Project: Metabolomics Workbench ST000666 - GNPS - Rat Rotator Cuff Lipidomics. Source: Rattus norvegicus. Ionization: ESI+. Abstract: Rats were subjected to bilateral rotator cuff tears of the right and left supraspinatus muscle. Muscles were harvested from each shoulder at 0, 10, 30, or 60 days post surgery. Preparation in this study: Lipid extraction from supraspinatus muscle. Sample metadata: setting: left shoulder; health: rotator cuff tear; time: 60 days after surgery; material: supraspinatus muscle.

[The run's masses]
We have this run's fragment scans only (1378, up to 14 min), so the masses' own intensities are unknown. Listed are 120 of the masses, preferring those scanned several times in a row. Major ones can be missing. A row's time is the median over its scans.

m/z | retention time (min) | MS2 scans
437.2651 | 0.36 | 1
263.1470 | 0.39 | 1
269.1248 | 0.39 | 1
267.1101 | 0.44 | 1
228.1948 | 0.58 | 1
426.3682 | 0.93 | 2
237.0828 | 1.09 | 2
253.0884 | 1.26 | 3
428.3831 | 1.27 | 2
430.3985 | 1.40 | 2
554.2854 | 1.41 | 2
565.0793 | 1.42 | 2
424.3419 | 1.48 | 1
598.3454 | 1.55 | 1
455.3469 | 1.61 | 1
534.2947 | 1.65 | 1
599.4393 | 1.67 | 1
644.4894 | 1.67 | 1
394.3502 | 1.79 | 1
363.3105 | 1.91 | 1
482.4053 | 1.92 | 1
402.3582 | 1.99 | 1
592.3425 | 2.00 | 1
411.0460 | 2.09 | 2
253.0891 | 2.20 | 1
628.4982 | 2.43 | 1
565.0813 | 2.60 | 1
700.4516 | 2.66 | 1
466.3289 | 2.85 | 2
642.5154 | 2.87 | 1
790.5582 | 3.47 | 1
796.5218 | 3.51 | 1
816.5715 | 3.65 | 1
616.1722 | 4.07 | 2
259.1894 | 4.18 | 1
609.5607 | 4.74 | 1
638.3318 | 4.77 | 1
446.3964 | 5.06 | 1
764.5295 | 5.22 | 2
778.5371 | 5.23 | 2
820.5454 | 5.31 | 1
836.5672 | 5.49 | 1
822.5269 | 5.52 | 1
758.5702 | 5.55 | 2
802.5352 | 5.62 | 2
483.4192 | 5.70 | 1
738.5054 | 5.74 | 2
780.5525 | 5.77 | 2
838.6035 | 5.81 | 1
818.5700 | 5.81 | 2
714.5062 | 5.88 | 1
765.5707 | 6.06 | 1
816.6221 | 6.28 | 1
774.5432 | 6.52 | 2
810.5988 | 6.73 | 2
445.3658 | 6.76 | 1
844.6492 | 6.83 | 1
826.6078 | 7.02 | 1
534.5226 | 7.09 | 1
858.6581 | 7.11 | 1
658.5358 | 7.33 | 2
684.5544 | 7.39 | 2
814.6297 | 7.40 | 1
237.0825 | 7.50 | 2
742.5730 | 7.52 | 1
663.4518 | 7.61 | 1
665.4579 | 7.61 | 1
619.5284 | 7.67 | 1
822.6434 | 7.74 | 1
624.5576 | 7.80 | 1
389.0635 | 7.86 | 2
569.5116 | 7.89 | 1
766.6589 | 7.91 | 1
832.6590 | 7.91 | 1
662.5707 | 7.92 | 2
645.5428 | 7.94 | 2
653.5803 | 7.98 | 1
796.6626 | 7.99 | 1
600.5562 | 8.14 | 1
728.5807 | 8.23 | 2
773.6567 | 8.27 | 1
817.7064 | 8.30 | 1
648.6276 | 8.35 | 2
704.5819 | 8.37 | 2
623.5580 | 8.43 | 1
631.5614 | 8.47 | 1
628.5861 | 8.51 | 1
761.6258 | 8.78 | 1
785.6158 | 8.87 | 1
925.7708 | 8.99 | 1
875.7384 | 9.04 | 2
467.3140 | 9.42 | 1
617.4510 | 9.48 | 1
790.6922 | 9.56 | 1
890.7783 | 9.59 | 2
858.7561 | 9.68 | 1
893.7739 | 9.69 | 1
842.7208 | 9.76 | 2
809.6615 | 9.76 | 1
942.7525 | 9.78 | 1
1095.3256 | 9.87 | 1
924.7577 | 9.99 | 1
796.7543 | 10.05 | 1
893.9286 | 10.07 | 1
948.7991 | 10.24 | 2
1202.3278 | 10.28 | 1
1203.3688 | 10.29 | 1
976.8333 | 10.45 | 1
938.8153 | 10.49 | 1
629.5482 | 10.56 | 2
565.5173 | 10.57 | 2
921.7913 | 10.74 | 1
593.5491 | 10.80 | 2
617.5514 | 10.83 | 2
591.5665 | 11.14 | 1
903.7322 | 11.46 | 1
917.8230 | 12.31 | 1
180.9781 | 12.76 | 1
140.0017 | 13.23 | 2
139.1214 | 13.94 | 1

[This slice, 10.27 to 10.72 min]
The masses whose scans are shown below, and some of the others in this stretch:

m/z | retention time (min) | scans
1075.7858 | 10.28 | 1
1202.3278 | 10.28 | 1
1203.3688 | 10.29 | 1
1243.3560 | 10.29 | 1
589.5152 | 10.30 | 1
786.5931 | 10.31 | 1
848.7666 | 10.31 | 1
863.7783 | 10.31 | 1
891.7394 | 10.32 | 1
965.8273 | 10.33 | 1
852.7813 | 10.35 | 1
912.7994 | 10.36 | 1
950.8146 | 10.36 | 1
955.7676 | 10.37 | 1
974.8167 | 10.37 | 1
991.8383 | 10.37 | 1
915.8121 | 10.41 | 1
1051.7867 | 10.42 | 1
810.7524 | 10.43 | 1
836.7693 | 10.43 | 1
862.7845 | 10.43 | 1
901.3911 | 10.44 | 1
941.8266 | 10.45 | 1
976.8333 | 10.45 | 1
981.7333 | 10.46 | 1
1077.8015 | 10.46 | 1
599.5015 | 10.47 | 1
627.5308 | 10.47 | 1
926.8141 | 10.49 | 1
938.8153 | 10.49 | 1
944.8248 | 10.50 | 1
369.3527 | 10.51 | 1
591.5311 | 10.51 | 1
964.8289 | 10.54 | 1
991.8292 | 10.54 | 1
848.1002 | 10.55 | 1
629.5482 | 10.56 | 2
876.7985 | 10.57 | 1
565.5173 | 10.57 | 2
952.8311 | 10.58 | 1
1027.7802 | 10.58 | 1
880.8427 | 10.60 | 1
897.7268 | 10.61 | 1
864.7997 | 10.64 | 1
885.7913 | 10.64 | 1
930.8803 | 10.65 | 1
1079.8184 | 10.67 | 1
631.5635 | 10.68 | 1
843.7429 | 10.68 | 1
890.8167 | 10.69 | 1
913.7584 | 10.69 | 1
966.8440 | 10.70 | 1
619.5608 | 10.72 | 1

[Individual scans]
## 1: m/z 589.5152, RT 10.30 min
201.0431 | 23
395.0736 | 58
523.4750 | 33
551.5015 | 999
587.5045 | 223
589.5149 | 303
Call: Formula candidates: C38H69O4+ 0.45.

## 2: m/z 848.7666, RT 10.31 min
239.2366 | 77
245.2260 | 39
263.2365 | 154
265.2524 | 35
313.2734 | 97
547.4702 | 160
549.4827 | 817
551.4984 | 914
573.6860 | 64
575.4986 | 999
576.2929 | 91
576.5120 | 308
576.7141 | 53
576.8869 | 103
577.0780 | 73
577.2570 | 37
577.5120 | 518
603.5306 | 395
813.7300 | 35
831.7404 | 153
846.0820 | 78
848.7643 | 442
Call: Ion formula probably C53H102NO6+. Another ion of the same compound would help confirm this.

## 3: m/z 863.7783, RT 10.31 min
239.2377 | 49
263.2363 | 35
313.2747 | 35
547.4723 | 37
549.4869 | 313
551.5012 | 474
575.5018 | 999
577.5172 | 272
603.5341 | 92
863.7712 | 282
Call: Ion formula probably C53H103N2O6+. Another ion of the same compound would help confirm this. Confidence 0.82.
Peaks:
- 551.5012: C35H67O4+
- 239.2377: C16H31O+

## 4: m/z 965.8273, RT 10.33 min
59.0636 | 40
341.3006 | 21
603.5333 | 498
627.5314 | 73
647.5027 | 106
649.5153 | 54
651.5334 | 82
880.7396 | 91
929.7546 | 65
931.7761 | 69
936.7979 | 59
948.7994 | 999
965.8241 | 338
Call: Ion formula probably C61H109N2O6+. Confidence 0.56.
Peaks:
- 965.8241: precursor
- 948.7994: C61H106NO6+
- 936.7979: C60H106NO6+
- 880.7396: C56H98NO6+
- 647.5027: C38H67N2O6+

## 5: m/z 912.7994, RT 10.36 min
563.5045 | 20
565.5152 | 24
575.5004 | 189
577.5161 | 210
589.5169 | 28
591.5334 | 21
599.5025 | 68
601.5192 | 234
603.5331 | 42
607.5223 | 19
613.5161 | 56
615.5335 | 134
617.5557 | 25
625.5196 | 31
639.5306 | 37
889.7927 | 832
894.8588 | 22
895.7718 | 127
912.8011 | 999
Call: Composition C58H106NO6+; not identified further. Confidence 0.96. Likely class: Glycerolipids.
Peaks:
- 912.8011: precursor
- 895.7718: C58H103O6+
- 615.5335: C40H71O4+
- 613.5161: C40H69O4+
- 603.5331: C39H71O4+
- 601.5192: C39H69O4+
- 599.5025: C39H67O4+
- 577.5161: C37H69O4+
- 575.5004: C37H67O4+

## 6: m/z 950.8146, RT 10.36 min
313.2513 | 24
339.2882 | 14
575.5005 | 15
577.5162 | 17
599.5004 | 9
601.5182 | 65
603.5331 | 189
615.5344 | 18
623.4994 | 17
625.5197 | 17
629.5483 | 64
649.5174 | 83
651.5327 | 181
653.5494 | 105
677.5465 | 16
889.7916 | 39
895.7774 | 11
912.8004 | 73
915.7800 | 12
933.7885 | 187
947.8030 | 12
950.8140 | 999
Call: Composition C61H108NO6+; not identified further. Confidence 1.00. Likely class: Glycerolipids.
Peaks:
- 950.8140: precursor
- 933.7885: C61H105O6+
- 915.7800: C61H103O5+
- 912.8004: C58H106NO6+
- 895.7774: C58H103O6+
- 889.7916: C59H103NO4+•
- 677.5465: C45H73O4+
- 653.5494: C43H73O4+
- 651.5327: C43H71O4+
- 649.5174: C43H69O4+
- 629.5483: C41H73O4+
- 625.5197: C41H69O4+
- 615.5344: C40H71O4+
- 603.5331: C39H71O4+
- 601.5182: C39H69O4+
- 599.5004: C39H67O4+
- 577.5162: C37H69O4+
- 575.5005: C37H67O4+
- 339.2882: C21H39O3+
- 313.2513: C22H33O+

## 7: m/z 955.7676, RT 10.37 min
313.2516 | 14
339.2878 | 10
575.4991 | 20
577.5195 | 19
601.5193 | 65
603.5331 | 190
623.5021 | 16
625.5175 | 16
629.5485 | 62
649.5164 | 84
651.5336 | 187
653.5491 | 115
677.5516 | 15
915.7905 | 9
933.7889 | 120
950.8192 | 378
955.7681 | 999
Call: Ion formula probably C61H104NaO6+. Confidence 0.73.
Peaks:
- 955.7681: precursor
- 575.4991: C35H68NaO4+

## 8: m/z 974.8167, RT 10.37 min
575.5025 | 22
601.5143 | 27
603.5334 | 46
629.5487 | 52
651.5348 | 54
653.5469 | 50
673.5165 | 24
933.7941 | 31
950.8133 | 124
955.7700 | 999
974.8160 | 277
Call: Ion formula probably C63H108NO6+. Much of the strong signal is not assigned to this ion.

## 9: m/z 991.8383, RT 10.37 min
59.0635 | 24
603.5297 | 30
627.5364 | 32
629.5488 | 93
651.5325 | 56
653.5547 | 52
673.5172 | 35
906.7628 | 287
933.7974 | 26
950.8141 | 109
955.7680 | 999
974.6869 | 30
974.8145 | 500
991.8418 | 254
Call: Composition C63H111N2O6+; not identified further. Another ion of the same compound would help confirm this.

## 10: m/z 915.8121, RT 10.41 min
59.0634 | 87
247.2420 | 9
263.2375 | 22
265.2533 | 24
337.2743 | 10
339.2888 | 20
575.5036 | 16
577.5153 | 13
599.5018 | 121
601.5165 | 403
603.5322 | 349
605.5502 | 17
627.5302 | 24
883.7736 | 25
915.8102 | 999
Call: Ion formula probably C58H108NO6+.

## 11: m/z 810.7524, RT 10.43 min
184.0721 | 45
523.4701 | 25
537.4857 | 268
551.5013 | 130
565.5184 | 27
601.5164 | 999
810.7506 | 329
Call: [M+NH4]+ of TG 47:0, C50H96O6 (rule-based lipid annotation).
Peaks:
- 810.7506: precursor
- 551.5013: C35H67O4+
- 537.4857: C34H65O4+

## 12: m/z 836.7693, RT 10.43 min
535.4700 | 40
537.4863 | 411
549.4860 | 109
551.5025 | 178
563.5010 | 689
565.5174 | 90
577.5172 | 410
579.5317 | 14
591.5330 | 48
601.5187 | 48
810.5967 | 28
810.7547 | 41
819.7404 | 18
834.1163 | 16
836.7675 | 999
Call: Level 3: TG 49:1 | C52H98O6 | [M+NH4]+.
Peaks:
- 836.7675: precursor
- 810.7547: C50H100NO6+
- 591.5330: C38H71O4+
- 577.5172: C37H69O4+
- 565.5174: C36H69O4+
- 563.5010: C36H67O4+
- 551.5025: C35H67O4+
- 549.4860: C35H65O4+
- 537.4863: C34H65O4+
- 535.4700: C34H63O4+

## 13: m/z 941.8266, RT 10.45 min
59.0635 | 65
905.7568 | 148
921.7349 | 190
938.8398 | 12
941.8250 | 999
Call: Ion formula probably C59H109N2O6+. Another ion of the same compound would help confirm this.

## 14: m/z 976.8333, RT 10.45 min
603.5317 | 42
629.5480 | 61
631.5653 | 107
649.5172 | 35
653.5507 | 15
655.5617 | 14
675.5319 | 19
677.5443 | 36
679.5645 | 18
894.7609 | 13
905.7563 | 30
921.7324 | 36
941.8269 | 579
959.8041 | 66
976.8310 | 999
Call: Composition C63H110NO6+; not identified further.

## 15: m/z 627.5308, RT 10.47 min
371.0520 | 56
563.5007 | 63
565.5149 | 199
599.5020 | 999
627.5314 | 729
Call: Precursor loses C2H4 to 599.5020. Formula candidates: C39H72NaO4+ 0.09.

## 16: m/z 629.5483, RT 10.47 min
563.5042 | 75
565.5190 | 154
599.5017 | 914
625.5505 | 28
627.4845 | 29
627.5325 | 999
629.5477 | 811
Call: Formula candidates: C41H73O4+ 0.78. If right, neutral C41H72O4, [M+H]+. Under C41H73O4+: assigned ions: 599.5017 C39H67O4+, 565.5190 C36H69O4+, 563.5042 C36H67O4+.

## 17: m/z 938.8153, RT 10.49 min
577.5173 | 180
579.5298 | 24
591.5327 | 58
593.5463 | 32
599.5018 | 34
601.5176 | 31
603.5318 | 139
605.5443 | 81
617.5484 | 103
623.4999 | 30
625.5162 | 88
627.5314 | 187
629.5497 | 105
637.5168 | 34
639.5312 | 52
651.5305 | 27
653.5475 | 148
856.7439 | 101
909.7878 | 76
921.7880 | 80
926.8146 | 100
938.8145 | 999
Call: Composition C60H108NO6+; not identified further. Confidence 0.97. Likely class: Glycerolipids.
Peaks:
- 938.8145: precursor
- 921.7880: C60H105O6+
- 909.7878: C59H105O6+
- 856.7439: C54H98NO6+
- 653.5475: C43H73O4+
- 639.5312: C42H71O4+
- 637.5168: C42H69O4+
- 629.5497: C41H73O4+
- 627.5314: C41H71O4+
- 625.5162: C41H69O4+
- 623.4999: C41H67O4+
- 617.5484: C40H73O4+
- 603.5318: C39H71O4+
- 601.5176: C39H69O4+
- 599.5018: C39H67O4+
- 591.5327: C38H71O4+
- 577.5173: C37H69O4+

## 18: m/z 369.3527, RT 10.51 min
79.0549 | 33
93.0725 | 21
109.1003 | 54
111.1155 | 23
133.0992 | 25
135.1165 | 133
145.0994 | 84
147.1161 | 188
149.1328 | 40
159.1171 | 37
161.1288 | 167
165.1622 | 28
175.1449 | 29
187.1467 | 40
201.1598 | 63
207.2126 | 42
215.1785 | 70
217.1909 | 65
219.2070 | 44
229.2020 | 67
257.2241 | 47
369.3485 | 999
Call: Fragments with one fitting formula: 159.1171 C12H15+, 149.1328 C11H17+, 135.1165 C10H15+, 79.0549 C6H7+.

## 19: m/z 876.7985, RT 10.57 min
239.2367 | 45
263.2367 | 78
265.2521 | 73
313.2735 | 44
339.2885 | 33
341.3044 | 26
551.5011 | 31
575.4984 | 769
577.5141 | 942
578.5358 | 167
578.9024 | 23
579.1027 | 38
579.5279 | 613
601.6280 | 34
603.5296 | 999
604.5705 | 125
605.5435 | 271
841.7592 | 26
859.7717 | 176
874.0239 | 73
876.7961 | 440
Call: triacylglycerol; TG 52:2; C55H102O6; [M+NH4]+. Only the total of carbons and double bonds is known.
Peaks:
- 876.7961: precursor
- 859.7717: C55H103O6+
- 604.5705: C39H74NO3+
- 313.2735: C19H37O3+
- 265.2521: C18H33O+
- 263.2367: C18H31O+
- 239.2367: C16H31O+

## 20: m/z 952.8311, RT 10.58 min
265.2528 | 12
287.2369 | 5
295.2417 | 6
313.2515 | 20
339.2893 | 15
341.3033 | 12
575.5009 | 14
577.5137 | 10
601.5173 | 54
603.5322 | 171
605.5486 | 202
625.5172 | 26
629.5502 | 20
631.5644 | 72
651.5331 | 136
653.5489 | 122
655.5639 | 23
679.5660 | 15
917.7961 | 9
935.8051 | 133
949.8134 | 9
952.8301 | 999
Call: [M+NH4]+ of TG 58:6, C61H106O6 (rule-based lipid annotation).
Peaks:
- 952.8301: precursor
- 935.8051: C61H107O6+
- 917.7961: C61H105O5+
- 679.5660: C45H75O4+
- 655.5639: C43H75O4+
- 653.5489: C43H73O4+
- 651.5331: C43H71O4+
- 631.5644: C41H75O4+
- 629.5502: C41H73O4+
- 625.5172: C41H69O4+
- 605.5486: C39H73O4+
- 603.5322: C39H71O4+
- 601.5173: C39H69O4+
- 575.5009: C37H67O4+
- 341.3033: C21H41O3+
- 339.2893: C21H39O3+
- 313.2515: C22H33O+
- 265.2528: C18H33O+

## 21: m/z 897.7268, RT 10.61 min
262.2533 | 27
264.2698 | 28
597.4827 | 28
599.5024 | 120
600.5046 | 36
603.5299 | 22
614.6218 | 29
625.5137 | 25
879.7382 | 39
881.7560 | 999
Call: Elutes with scan 19, and together they fit one molecule, C55H102O6, as [M+NH4]+ there and [M+K]+ here. So this ion is probably C55H102KO6+.

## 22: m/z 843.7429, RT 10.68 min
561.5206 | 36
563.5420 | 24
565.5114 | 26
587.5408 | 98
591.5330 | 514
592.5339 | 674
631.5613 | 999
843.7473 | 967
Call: Ion formula probably C52H100NaO6+. A better scan would help confirm this. Confidence 0.69.
Peaks:
- 843.7473: precursor
- 631.5613: C39H76NaO4+

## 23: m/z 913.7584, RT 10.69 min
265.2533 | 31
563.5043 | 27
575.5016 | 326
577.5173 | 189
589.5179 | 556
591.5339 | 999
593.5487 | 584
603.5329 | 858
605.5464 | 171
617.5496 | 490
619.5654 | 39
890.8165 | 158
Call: Ion formula probably C56H106KO6+.
Peaks:
- 617.5496: C40H73O4+
- 605.5464: C41H74K+
- 603.5329: C39H71O4+
- 593.5487: C38H73O4+
- 591.5339: C38H71O4+
- 589.5179: C38H69O4+
- 577.5173: C37H69O4+
- 575.5016: C37H67O4+

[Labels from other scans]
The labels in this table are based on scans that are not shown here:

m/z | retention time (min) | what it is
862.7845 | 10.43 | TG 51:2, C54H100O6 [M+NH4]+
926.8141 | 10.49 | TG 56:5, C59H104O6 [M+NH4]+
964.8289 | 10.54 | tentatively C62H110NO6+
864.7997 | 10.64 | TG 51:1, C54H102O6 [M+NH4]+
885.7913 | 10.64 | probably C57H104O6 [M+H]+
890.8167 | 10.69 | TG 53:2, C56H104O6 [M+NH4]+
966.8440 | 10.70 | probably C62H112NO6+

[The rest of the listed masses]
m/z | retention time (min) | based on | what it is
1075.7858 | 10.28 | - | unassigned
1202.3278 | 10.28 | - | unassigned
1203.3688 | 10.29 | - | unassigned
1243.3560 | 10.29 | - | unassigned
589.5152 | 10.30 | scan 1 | unassigned
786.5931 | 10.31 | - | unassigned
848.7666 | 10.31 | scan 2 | tentatively C53H102NO6+
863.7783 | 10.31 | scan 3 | tentatively C53H103N2O6+
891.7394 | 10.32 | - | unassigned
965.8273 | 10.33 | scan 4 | tentatively C61H109N2O6+
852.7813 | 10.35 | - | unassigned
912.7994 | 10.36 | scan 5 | C58H106NO6+
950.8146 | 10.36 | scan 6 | C61H108NO6+
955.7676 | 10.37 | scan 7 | tentatively C61H104NaO6+
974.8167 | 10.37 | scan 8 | tentatively C63H108NO6+ (the spectrum may be mixed)
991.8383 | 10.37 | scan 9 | probably C63H111N2O6+
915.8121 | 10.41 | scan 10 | perhaps an isotope peak of C58H108NO6+
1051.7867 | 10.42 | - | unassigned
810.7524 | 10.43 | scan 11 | TG 47:0, C50H96O6 [M+NH4]+
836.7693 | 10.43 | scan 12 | TG 49:1, C52H98O6 [M+NH4]+
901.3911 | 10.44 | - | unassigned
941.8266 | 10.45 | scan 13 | tentatively C59H109N2O6+
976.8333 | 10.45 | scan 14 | probably C63H110NO6+
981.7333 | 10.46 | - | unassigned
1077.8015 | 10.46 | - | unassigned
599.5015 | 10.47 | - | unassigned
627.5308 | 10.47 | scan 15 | unassigned
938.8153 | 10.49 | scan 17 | C60H108NO6+
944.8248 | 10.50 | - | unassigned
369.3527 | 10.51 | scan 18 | unassigned
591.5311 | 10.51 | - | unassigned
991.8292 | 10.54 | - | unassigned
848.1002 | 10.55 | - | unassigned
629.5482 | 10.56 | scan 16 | unassigned
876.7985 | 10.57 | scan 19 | TG 52:2, C55H102O6 [M+NH4]+
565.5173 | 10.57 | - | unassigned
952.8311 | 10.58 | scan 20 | TG 58:6, C61H106O6 [M+NH4]+
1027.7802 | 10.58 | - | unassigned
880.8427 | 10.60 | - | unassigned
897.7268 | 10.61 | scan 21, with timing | probably [M+K]+ of the molecule that gives 876.7985 (TG 52:2)
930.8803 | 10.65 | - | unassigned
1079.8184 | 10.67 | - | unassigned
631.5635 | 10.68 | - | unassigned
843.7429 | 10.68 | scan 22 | tentatively C52H100NaO6+
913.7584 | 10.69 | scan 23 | tentatively C56H106KO6+
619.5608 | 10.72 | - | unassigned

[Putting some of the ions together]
- At 10.57 min, 2 masses probably come from one molecule, TG 52:2 (C55H102O6): 876.7985 [M+NH4]+ and 897.7268 [M+K]+.